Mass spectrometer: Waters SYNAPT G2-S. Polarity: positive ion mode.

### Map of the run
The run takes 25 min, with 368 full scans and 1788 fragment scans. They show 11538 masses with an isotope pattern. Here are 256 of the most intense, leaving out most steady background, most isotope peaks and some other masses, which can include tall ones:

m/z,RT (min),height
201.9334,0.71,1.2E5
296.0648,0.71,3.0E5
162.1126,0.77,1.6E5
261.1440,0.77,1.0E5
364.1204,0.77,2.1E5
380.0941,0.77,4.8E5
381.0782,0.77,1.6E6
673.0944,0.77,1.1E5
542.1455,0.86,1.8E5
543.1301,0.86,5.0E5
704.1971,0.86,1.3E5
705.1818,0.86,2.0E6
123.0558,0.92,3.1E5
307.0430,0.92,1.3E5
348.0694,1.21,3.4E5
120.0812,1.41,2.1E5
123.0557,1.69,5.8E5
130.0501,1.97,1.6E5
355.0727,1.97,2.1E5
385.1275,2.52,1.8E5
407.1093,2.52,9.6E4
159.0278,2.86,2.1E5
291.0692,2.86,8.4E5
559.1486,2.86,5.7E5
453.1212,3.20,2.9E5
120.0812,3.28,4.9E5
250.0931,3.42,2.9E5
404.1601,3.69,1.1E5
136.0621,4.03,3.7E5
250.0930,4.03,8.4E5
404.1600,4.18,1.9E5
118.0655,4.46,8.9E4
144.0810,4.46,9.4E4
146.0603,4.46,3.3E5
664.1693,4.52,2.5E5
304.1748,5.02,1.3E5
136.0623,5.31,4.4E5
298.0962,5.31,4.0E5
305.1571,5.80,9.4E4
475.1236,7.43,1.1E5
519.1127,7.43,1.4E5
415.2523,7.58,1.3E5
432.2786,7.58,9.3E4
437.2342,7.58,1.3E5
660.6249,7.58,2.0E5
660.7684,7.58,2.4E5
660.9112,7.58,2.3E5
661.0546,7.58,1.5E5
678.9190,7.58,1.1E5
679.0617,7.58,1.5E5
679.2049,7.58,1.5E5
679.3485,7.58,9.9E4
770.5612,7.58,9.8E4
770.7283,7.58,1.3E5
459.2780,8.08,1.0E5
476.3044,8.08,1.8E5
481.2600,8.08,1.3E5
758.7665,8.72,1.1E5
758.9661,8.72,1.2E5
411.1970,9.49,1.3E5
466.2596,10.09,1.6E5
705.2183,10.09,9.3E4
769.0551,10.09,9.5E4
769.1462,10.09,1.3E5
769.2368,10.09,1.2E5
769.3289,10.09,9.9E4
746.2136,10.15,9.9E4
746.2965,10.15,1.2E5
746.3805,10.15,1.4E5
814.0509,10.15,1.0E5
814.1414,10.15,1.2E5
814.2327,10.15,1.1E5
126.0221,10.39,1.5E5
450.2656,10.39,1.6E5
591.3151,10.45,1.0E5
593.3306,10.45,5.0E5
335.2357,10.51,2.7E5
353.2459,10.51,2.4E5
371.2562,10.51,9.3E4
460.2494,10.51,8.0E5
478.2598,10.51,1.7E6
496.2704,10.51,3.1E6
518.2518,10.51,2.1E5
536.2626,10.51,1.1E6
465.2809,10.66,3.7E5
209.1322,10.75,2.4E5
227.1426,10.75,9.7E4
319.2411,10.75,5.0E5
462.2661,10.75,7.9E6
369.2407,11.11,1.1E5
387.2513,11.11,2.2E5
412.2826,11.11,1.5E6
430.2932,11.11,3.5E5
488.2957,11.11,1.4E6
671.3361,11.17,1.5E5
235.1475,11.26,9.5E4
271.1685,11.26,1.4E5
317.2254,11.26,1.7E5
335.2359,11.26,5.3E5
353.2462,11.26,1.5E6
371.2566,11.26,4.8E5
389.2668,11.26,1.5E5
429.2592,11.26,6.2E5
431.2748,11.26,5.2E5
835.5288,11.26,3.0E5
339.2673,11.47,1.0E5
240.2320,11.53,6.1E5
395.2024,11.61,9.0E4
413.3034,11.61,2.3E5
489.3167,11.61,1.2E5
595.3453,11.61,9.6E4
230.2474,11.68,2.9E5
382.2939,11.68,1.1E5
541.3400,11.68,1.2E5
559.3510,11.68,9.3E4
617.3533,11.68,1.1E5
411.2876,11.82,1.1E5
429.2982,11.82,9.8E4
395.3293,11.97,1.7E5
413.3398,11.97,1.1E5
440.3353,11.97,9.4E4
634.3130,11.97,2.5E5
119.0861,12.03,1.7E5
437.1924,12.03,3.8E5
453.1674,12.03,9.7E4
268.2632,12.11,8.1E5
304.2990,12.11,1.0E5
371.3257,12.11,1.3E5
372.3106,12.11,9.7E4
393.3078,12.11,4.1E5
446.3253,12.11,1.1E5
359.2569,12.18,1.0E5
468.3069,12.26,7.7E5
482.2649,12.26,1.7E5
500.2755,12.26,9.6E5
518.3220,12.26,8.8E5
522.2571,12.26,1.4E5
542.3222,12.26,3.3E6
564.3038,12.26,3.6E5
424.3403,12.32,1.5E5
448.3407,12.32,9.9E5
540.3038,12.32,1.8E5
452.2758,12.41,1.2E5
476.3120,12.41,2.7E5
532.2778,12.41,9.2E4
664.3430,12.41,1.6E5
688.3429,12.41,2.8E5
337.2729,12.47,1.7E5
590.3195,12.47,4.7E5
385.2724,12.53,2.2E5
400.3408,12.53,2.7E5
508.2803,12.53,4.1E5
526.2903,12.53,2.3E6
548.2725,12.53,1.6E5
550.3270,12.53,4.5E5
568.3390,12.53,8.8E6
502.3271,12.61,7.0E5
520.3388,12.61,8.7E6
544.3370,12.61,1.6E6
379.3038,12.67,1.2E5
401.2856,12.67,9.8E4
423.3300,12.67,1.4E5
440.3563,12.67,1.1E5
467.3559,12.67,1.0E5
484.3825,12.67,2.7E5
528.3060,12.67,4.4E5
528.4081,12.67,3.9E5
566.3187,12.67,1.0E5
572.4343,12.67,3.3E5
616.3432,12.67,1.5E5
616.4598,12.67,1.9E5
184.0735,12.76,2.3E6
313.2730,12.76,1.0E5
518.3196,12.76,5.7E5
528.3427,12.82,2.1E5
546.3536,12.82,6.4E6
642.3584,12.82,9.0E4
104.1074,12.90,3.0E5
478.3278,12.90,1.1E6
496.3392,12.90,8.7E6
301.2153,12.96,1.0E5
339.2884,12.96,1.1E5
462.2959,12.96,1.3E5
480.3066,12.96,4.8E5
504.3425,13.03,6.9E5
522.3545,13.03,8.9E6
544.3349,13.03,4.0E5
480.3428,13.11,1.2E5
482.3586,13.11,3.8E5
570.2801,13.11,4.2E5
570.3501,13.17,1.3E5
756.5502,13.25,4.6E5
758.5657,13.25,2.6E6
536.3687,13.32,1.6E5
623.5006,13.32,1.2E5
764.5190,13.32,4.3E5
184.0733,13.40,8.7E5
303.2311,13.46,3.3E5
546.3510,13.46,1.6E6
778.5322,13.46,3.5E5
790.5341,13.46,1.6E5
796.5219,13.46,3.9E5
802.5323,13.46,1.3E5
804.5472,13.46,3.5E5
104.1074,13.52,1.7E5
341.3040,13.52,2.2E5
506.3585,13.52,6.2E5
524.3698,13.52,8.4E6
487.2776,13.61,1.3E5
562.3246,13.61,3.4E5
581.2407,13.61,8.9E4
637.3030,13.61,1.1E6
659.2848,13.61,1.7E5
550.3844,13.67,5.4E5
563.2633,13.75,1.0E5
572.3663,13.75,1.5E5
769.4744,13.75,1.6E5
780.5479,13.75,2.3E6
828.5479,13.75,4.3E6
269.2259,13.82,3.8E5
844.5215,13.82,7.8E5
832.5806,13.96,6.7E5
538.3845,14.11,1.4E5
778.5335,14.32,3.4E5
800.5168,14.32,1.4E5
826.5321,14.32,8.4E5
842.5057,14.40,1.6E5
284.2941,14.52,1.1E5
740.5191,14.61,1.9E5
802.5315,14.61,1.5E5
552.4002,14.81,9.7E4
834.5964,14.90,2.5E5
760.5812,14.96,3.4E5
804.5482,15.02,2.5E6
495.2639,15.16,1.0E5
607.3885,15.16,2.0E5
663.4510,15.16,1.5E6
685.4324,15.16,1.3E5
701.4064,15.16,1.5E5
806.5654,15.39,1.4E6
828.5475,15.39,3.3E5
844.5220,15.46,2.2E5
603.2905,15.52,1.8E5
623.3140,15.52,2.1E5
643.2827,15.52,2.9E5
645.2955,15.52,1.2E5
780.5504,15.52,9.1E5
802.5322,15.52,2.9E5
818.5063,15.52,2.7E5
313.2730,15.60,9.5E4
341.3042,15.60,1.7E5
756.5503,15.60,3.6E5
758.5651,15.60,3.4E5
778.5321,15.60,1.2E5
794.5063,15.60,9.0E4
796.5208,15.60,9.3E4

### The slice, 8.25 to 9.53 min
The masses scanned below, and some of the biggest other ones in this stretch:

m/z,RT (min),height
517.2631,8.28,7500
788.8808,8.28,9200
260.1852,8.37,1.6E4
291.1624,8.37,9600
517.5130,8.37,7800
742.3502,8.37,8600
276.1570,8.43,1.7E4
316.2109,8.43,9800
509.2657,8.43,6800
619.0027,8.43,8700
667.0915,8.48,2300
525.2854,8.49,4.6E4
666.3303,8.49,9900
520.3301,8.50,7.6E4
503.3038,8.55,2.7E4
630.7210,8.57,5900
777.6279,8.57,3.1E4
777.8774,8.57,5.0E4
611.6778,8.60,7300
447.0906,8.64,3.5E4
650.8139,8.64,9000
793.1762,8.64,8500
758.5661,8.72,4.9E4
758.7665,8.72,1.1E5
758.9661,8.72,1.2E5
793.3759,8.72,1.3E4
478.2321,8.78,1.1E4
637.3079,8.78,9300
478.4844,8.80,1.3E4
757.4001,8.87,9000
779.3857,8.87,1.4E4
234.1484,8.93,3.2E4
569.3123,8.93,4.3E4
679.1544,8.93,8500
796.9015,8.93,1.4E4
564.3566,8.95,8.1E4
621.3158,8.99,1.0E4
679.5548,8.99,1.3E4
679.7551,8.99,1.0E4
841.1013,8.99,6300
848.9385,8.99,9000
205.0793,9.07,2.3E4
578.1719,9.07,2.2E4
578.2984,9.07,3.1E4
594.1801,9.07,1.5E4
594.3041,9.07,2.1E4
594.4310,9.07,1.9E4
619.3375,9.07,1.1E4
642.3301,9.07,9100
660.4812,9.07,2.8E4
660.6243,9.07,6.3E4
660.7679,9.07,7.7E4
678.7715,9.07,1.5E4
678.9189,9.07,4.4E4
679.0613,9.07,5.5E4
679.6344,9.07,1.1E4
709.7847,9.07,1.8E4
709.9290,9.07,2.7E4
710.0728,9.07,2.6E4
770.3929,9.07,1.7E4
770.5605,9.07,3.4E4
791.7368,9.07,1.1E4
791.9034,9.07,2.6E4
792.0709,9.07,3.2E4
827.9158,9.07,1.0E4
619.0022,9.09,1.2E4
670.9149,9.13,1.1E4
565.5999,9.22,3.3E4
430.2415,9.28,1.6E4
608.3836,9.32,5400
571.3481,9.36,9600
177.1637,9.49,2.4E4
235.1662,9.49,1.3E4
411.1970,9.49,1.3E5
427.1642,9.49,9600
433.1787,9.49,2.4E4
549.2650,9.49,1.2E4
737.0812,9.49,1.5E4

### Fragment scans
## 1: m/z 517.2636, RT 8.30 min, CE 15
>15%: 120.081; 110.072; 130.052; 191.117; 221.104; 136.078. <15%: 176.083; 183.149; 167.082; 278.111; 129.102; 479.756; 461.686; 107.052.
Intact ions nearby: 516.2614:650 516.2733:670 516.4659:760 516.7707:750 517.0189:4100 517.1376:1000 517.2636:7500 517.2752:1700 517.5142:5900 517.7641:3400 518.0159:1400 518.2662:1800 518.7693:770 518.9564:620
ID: Fragments with one fitting formula: 167.082 C8H11N2O2+, 120.081 C8H10N+. The spectrum may be mixed.

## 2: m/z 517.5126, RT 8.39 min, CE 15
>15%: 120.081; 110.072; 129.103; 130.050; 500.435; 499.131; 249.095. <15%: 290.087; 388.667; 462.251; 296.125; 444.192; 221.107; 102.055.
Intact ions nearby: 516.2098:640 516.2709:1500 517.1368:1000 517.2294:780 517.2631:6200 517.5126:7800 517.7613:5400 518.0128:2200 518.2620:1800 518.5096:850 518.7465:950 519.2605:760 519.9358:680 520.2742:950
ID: Fragments with one fitting formula: 130.050 C5H8NO3+, 120.081 C8H10N+, 102.055 C4H8NO2+. The spectrum may be mixed.

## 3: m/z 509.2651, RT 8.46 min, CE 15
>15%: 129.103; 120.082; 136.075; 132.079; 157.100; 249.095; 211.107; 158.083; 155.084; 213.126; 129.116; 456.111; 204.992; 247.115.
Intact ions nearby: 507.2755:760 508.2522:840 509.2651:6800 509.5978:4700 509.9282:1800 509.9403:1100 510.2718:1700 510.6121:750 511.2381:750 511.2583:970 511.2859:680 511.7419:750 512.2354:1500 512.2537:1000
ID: Fragments with one fitting formula: 129.103 C6H13N2O+, 120.082 C8H10N+. The spectrum may be mixed.

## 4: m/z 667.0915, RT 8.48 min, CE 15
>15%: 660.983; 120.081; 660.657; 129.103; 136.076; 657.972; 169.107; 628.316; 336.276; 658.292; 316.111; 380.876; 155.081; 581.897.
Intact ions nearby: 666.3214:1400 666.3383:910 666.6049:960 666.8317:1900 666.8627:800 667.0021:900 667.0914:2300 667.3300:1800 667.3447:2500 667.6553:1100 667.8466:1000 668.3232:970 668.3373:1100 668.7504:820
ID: Fragments with one fitting formula: 129.103 C6H13N2O+, 120.081 C8H10N+. The spectrum may be mixed.

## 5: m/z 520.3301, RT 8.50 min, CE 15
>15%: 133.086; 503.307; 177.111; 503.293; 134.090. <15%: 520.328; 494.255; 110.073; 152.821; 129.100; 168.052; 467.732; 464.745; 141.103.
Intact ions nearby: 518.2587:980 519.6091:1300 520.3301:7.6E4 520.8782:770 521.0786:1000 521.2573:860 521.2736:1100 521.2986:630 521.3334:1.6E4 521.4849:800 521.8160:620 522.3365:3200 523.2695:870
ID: [M+NH4]+ of C22H46O12, probably undecaethylene glycol, OCCOCCOCCOCCOCCOCCOCCOCCOCCOCCOCCO. (p = 0.81).
Assigned peaks:
- 520.328 C22H50NO12+ (precursor)
- 503.307 C22H47O12+ (NH3 lost)
- 133.086 C6H13O3+ (*CCOCCOCCO)
Chance of each structure for C22H46O12 [M+NH4]+:
- undecaethylene glycol, OCCOCCOCCOCCOCCOCCOCCOCCOCCOCCOCCO: 81%
- not listed: 19%

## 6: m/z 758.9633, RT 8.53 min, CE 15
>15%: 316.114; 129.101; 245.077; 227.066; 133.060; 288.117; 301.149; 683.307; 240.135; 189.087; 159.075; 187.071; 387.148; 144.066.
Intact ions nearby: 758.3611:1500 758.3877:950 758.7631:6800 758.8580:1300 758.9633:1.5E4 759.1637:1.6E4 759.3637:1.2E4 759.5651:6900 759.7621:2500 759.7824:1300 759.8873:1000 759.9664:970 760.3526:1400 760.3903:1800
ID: Fragments with one fitting formula: 144.066 C6H10NO3+. The spectrum may be mixed.

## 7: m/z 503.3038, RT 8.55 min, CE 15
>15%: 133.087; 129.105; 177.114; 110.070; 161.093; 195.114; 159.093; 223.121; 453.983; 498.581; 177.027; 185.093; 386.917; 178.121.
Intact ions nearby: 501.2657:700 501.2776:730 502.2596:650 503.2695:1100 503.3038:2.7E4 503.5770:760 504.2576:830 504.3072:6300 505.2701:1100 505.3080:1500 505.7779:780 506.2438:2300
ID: Ion formula probably C22H47O12+. This ion alone may not settle the call. Much of the strong signal is not assigned to this ion.

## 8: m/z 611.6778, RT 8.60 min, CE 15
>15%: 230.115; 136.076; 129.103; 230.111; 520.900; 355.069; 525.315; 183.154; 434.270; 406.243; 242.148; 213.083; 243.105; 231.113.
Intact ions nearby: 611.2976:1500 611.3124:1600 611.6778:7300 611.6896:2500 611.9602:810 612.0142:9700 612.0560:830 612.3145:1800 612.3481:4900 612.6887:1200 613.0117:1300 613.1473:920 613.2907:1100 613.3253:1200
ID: Fragments with one fitting formula: 136.076 C8H10NO+, 129.103 C6H13N2O+. The spectrum may be mixed.

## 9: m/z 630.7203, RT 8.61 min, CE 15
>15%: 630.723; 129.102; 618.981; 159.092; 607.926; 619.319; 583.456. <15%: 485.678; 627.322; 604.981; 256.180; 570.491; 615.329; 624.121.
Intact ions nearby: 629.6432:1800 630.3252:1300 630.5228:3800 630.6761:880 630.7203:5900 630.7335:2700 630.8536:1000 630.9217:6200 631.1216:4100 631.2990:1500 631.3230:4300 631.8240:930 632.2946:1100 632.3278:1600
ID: Fragments with one fitting formula: 159.092 C10H11N2+, 129.102 C6H13N2O+. The spectrum may be mixed.

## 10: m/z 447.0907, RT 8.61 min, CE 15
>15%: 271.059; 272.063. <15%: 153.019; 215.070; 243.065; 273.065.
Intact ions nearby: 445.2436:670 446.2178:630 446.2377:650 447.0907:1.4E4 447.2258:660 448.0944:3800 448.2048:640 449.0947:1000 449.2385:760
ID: Likely formula C21H18O11 ([M+H]+, ion C21H19O11+).

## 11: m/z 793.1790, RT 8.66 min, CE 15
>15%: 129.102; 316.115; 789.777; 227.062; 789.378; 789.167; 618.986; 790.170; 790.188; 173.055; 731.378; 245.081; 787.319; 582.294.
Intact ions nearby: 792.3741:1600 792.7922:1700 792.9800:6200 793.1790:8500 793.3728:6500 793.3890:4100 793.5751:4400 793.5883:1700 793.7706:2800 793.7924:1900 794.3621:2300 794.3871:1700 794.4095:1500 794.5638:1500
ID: Unknown. The spectrum may be mixed.

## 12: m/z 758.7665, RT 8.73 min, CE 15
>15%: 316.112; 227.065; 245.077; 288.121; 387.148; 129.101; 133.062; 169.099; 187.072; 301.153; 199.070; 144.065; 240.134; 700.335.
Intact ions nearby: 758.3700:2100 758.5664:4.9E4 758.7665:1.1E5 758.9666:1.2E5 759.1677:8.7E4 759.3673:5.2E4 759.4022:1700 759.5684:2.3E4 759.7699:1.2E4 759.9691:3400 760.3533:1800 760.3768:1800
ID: Fragments with one fitting formula: 144.065 C6H10NO3+. The spectrum may be mixed.

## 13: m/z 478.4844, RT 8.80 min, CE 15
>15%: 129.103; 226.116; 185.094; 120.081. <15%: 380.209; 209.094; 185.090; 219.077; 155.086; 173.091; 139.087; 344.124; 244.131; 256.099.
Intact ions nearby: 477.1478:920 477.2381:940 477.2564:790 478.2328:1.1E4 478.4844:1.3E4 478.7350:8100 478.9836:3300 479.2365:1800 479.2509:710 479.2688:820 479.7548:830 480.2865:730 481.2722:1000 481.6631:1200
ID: Fragments with one fitting formula: 155.086 C12H11+, 139.087 C7H11N2O+, 120.081 C8H10N+. The spectrum may be mixed.

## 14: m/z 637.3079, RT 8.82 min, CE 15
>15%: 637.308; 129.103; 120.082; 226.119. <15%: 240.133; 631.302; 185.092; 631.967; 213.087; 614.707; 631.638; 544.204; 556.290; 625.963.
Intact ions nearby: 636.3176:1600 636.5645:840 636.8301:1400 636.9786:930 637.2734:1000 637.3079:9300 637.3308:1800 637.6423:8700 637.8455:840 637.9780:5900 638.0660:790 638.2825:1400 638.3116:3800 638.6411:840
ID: Fragments with one fitting formula: 129.103 C6H13N2O+, 120.082 C8H10N+. The spectrum may be mixed.

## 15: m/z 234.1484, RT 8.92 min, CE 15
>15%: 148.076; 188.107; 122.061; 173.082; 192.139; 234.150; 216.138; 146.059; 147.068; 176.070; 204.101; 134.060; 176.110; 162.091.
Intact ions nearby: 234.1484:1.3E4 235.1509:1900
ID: Ion formula C14H20NO2+; adduct and structure open. (p = 0.99).
Assigned peaks:
- 234.150 C14H20NO2+ (precursor)
- 216.138 C14H18NO+ (H2O lost)
- 192.139 C12H18NO+ (C2H2O lost)
- 188.107 C12H14NO+ (C2H6O lost)
- 162.091 C10H12NO+ (C4H8O lost)
- 148.076 C9H10NO+ (C5H10O lost)
- 147.068 C9H9NO+•
- 134.060 C8H8NO+
- 122.061 C7H8NO+

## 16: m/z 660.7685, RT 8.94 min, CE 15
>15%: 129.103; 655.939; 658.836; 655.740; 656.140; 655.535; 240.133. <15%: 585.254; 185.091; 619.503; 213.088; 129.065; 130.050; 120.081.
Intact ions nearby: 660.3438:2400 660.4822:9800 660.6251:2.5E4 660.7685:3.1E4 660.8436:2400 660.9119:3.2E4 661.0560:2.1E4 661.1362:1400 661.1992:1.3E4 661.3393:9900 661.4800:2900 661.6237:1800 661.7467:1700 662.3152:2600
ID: Fragments with one fitting formula: 130.050 C5H8NO3+, 129.103 C6H13N2O+, 120.081 C8H10N+. The spectrum may be mixed.

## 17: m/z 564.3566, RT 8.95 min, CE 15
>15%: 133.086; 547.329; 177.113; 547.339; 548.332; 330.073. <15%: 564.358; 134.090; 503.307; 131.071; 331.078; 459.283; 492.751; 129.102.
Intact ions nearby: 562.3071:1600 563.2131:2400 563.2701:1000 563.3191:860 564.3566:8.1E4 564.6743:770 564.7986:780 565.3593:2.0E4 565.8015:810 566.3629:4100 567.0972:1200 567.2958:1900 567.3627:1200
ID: Ion formula C24H54NO13+; adduct and structure open. A better scan would help confirm this.

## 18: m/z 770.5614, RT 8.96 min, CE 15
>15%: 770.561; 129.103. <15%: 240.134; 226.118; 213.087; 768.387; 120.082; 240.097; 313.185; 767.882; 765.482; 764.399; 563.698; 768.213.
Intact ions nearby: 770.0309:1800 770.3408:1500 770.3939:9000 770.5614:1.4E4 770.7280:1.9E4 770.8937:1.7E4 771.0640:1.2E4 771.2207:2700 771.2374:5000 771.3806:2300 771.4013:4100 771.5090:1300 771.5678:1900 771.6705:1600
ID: Reads as multiply charged ion. This ion alone may not settle the call. (p = 0.90) The spectrum may be mixed.

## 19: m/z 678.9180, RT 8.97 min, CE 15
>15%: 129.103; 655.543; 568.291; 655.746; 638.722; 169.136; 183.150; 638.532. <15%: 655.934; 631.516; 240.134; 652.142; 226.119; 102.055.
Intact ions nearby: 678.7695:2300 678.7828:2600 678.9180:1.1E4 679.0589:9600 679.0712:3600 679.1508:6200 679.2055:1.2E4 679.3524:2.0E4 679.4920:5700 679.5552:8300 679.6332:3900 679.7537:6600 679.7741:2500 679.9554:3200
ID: Fragments with one fitting formula: 129.103 C6H13N2O+, 102.055 C4H8NO2+. The spectrum may be mixed.

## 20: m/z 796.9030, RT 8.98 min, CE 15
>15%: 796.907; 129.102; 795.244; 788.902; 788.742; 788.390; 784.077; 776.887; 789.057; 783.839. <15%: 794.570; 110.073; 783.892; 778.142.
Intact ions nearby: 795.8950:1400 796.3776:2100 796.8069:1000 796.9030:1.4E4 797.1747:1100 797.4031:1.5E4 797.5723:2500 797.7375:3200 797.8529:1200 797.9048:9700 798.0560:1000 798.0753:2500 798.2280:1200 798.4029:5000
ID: Reads as multiply charged ion. This ion alone may not settle the call. (p = 0.90) The spectrum may be mixed.

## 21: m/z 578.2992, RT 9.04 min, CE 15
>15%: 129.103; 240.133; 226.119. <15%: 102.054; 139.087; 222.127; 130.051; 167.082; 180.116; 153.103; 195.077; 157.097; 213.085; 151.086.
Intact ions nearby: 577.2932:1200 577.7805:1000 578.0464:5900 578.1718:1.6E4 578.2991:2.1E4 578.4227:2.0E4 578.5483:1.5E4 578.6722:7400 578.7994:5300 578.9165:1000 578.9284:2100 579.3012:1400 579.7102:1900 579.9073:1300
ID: Fragments with one fitting formula: 167.082 C8H11N2O2+, 157.097 C7H13N2O2+, 139.087 C7H11N2O+, 129.103 C6H13N2O+, 102.054 C4H8NO2+. The spectrum may be mixed.

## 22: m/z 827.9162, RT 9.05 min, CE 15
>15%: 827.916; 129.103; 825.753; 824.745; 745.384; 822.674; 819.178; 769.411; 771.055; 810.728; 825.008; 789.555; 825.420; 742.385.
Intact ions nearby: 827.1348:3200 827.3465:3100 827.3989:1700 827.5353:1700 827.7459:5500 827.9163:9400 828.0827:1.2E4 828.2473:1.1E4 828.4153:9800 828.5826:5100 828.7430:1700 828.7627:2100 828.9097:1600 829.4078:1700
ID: Reads as multiply charged ion. This ion alone may not settle the call. (p = 0.90) The spectrum may be mixed.

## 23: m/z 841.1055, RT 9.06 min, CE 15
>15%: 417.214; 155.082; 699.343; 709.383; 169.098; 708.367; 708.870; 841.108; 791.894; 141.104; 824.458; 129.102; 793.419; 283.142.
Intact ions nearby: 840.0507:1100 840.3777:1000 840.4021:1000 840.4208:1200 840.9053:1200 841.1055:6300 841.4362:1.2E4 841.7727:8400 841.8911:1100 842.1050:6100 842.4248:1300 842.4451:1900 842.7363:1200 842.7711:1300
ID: Fragments with one fitting formula: 169.098 C8H13N2O2+, 155.082 C7H11N2O2+. The spectrum may be mixed.

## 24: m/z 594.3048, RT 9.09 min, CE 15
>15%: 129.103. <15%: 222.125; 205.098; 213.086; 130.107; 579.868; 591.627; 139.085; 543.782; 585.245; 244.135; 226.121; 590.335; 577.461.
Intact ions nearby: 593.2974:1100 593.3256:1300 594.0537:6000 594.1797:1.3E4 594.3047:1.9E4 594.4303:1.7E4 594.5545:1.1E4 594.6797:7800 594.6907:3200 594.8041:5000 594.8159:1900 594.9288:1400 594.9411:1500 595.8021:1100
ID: Fragments with one fitting formula: 129.103 C6H13N2O+. The spectrum may be mixed.

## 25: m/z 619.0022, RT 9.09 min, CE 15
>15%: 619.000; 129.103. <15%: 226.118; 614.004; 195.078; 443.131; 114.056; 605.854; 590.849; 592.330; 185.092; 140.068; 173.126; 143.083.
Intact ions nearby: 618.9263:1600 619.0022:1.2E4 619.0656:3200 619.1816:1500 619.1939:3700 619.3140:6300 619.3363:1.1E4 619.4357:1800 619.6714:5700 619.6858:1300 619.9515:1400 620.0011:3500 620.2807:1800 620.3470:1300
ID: Fragments with one fitting formula: 129.103 C6H13N2O+, 114.056 C5H8NO2+. The spectrum may be mixed.

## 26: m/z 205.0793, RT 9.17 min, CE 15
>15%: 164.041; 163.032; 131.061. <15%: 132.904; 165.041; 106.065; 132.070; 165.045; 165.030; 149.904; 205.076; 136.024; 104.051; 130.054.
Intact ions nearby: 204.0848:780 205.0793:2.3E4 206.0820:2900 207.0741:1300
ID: Likely formula C11H12N2S ([M+H]+, ion C11H13N2S+). (p = 0.90). Likely class: Benzimidazoles. A better scan would help confirm this.
Assigned peaks:
- 164.041 C8H8N2S+•
- 163.032 C8H7N2S+ (C3H6 lost)
- 131.061 C8H7N2+ (C3H6S lost)
- 106.065 C7H8N+ (C4H5NS lost)
Chance of each structure for C11H12N2S [M+H]+:
- 6-methyl-2-prop-2-enylsulfanyl-1H-benzimidazole, C=CCSc1nc2ccc(C)cc2[nH]1: 19%
- not listed: 81%

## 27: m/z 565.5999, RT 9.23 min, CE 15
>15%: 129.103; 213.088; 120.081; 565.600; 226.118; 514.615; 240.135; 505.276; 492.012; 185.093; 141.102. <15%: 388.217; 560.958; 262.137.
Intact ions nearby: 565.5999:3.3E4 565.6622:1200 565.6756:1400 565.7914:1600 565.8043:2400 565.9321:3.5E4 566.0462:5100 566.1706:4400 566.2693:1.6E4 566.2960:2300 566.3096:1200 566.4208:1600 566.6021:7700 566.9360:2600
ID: Fragments with one fitting formula: 129.103 C6H13N2O+, 120.081 C8H10N+. The spectrum may be mixed.

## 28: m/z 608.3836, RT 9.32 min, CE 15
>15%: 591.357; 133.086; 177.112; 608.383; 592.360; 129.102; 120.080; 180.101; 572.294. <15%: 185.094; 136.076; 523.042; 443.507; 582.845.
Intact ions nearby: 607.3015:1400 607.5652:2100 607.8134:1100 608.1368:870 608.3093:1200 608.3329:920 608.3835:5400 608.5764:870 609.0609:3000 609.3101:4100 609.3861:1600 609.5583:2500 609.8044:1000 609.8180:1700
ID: Ion formula probably C26H58NO14+. A better scan would help confirm this. The spectrum may be mixed.

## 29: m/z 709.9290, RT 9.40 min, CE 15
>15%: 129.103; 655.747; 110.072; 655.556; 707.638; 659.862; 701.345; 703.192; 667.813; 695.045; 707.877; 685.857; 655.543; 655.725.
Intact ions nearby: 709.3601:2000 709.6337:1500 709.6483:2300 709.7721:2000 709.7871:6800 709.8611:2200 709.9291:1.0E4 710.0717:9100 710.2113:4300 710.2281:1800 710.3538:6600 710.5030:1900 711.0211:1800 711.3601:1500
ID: Fragments with one fitting formula: 129.103 C6H13N2O+, 110.072 C5H8N3+. The spectrum may be mixed.

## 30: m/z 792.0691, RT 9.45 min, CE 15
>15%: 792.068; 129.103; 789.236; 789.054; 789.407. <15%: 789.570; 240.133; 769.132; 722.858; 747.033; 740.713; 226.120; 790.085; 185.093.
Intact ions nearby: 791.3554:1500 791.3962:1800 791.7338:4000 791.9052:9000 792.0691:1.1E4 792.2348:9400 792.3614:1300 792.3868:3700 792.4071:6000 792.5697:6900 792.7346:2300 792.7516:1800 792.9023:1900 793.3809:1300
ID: Fragments with one fitting formula: 129.103 C6H13N2O+. The spectrum may be mixed.

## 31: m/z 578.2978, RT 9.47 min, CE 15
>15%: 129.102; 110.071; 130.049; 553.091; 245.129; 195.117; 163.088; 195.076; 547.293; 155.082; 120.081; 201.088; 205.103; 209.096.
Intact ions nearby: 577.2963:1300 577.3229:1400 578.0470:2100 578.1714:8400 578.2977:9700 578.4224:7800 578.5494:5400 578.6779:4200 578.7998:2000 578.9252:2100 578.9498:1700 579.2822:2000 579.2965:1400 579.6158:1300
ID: Fragments with one fitting formula: 120.081 C8H10N+, 110.071 C5H8N3+. The spectrum may be mixed.

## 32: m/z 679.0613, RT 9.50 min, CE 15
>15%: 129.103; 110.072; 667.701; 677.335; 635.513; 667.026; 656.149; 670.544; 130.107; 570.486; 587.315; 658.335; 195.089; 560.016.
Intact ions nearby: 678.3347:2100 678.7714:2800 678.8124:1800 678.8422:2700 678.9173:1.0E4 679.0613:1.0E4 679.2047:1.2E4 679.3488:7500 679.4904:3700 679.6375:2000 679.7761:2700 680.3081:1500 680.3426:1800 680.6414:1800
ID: Fragments with one fitting formula: 129.103 C6H13N2O+. The spectrum may be mixed.

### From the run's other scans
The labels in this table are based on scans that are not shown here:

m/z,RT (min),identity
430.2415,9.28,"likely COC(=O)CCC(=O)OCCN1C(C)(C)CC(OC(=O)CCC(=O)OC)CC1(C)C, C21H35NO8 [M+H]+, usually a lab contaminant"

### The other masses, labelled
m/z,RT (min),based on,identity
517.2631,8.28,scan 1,unassigned
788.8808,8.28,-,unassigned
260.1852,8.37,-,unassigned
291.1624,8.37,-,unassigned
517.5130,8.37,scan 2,unassigned
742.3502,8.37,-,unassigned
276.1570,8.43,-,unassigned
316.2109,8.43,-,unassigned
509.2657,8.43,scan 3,unassigned
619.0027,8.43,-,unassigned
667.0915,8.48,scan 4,unassigned
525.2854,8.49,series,"likely a PEG-type polymer or detergent, in a series with steps of C2H4O"
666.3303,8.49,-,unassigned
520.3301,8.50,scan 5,"likely undecaethylene glycol, C22H46O12 [M+NH4]+, usually a lab contaminant"
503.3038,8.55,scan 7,tentatively C22H47O12+ (the spectrum may be mixed)
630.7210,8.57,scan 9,unassigned
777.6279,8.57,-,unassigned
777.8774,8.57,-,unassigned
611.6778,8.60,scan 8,unassigned
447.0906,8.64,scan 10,probably C21H18O11 [M+H]+
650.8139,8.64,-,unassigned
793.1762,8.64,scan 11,unassigned
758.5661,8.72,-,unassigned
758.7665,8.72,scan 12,unassigned
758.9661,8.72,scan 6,unassigned
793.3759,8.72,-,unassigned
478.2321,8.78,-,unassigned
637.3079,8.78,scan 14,unassigned
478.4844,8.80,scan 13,unassigned
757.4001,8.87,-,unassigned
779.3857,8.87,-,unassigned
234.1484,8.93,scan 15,C14H20NO2+
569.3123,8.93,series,"likely a PEG-type polymer or detergent, in a series with steps of C2H4O"
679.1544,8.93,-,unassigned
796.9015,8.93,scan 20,probably a multiply charged ion
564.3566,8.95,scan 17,probably C24H54NO13+
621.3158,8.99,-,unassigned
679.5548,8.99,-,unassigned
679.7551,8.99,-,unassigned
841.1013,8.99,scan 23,unassigned
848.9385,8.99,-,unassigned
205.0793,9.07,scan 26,probably C11H12N2S [M+H]+
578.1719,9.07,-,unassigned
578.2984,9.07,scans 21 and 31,unassigned
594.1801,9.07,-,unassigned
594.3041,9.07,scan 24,unassigned
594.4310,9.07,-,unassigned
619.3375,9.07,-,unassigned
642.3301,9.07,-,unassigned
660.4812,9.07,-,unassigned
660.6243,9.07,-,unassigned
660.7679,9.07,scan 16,unassigned
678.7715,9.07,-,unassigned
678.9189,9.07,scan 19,unassigned
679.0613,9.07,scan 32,unassigned
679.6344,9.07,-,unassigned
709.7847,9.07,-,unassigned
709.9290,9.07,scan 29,unassigned
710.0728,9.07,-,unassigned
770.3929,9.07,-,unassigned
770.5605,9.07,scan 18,probably a multiply charged ion
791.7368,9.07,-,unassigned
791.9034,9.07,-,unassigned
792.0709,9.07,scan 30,unassigned
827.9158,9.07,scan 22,probably a multiply charged ion
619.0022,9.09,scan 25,unassigned
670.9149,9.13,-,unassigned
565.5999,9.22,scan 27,unassigned
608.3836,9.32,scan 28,tentatively C26H58NO14+ (the spectrum may be mixed)
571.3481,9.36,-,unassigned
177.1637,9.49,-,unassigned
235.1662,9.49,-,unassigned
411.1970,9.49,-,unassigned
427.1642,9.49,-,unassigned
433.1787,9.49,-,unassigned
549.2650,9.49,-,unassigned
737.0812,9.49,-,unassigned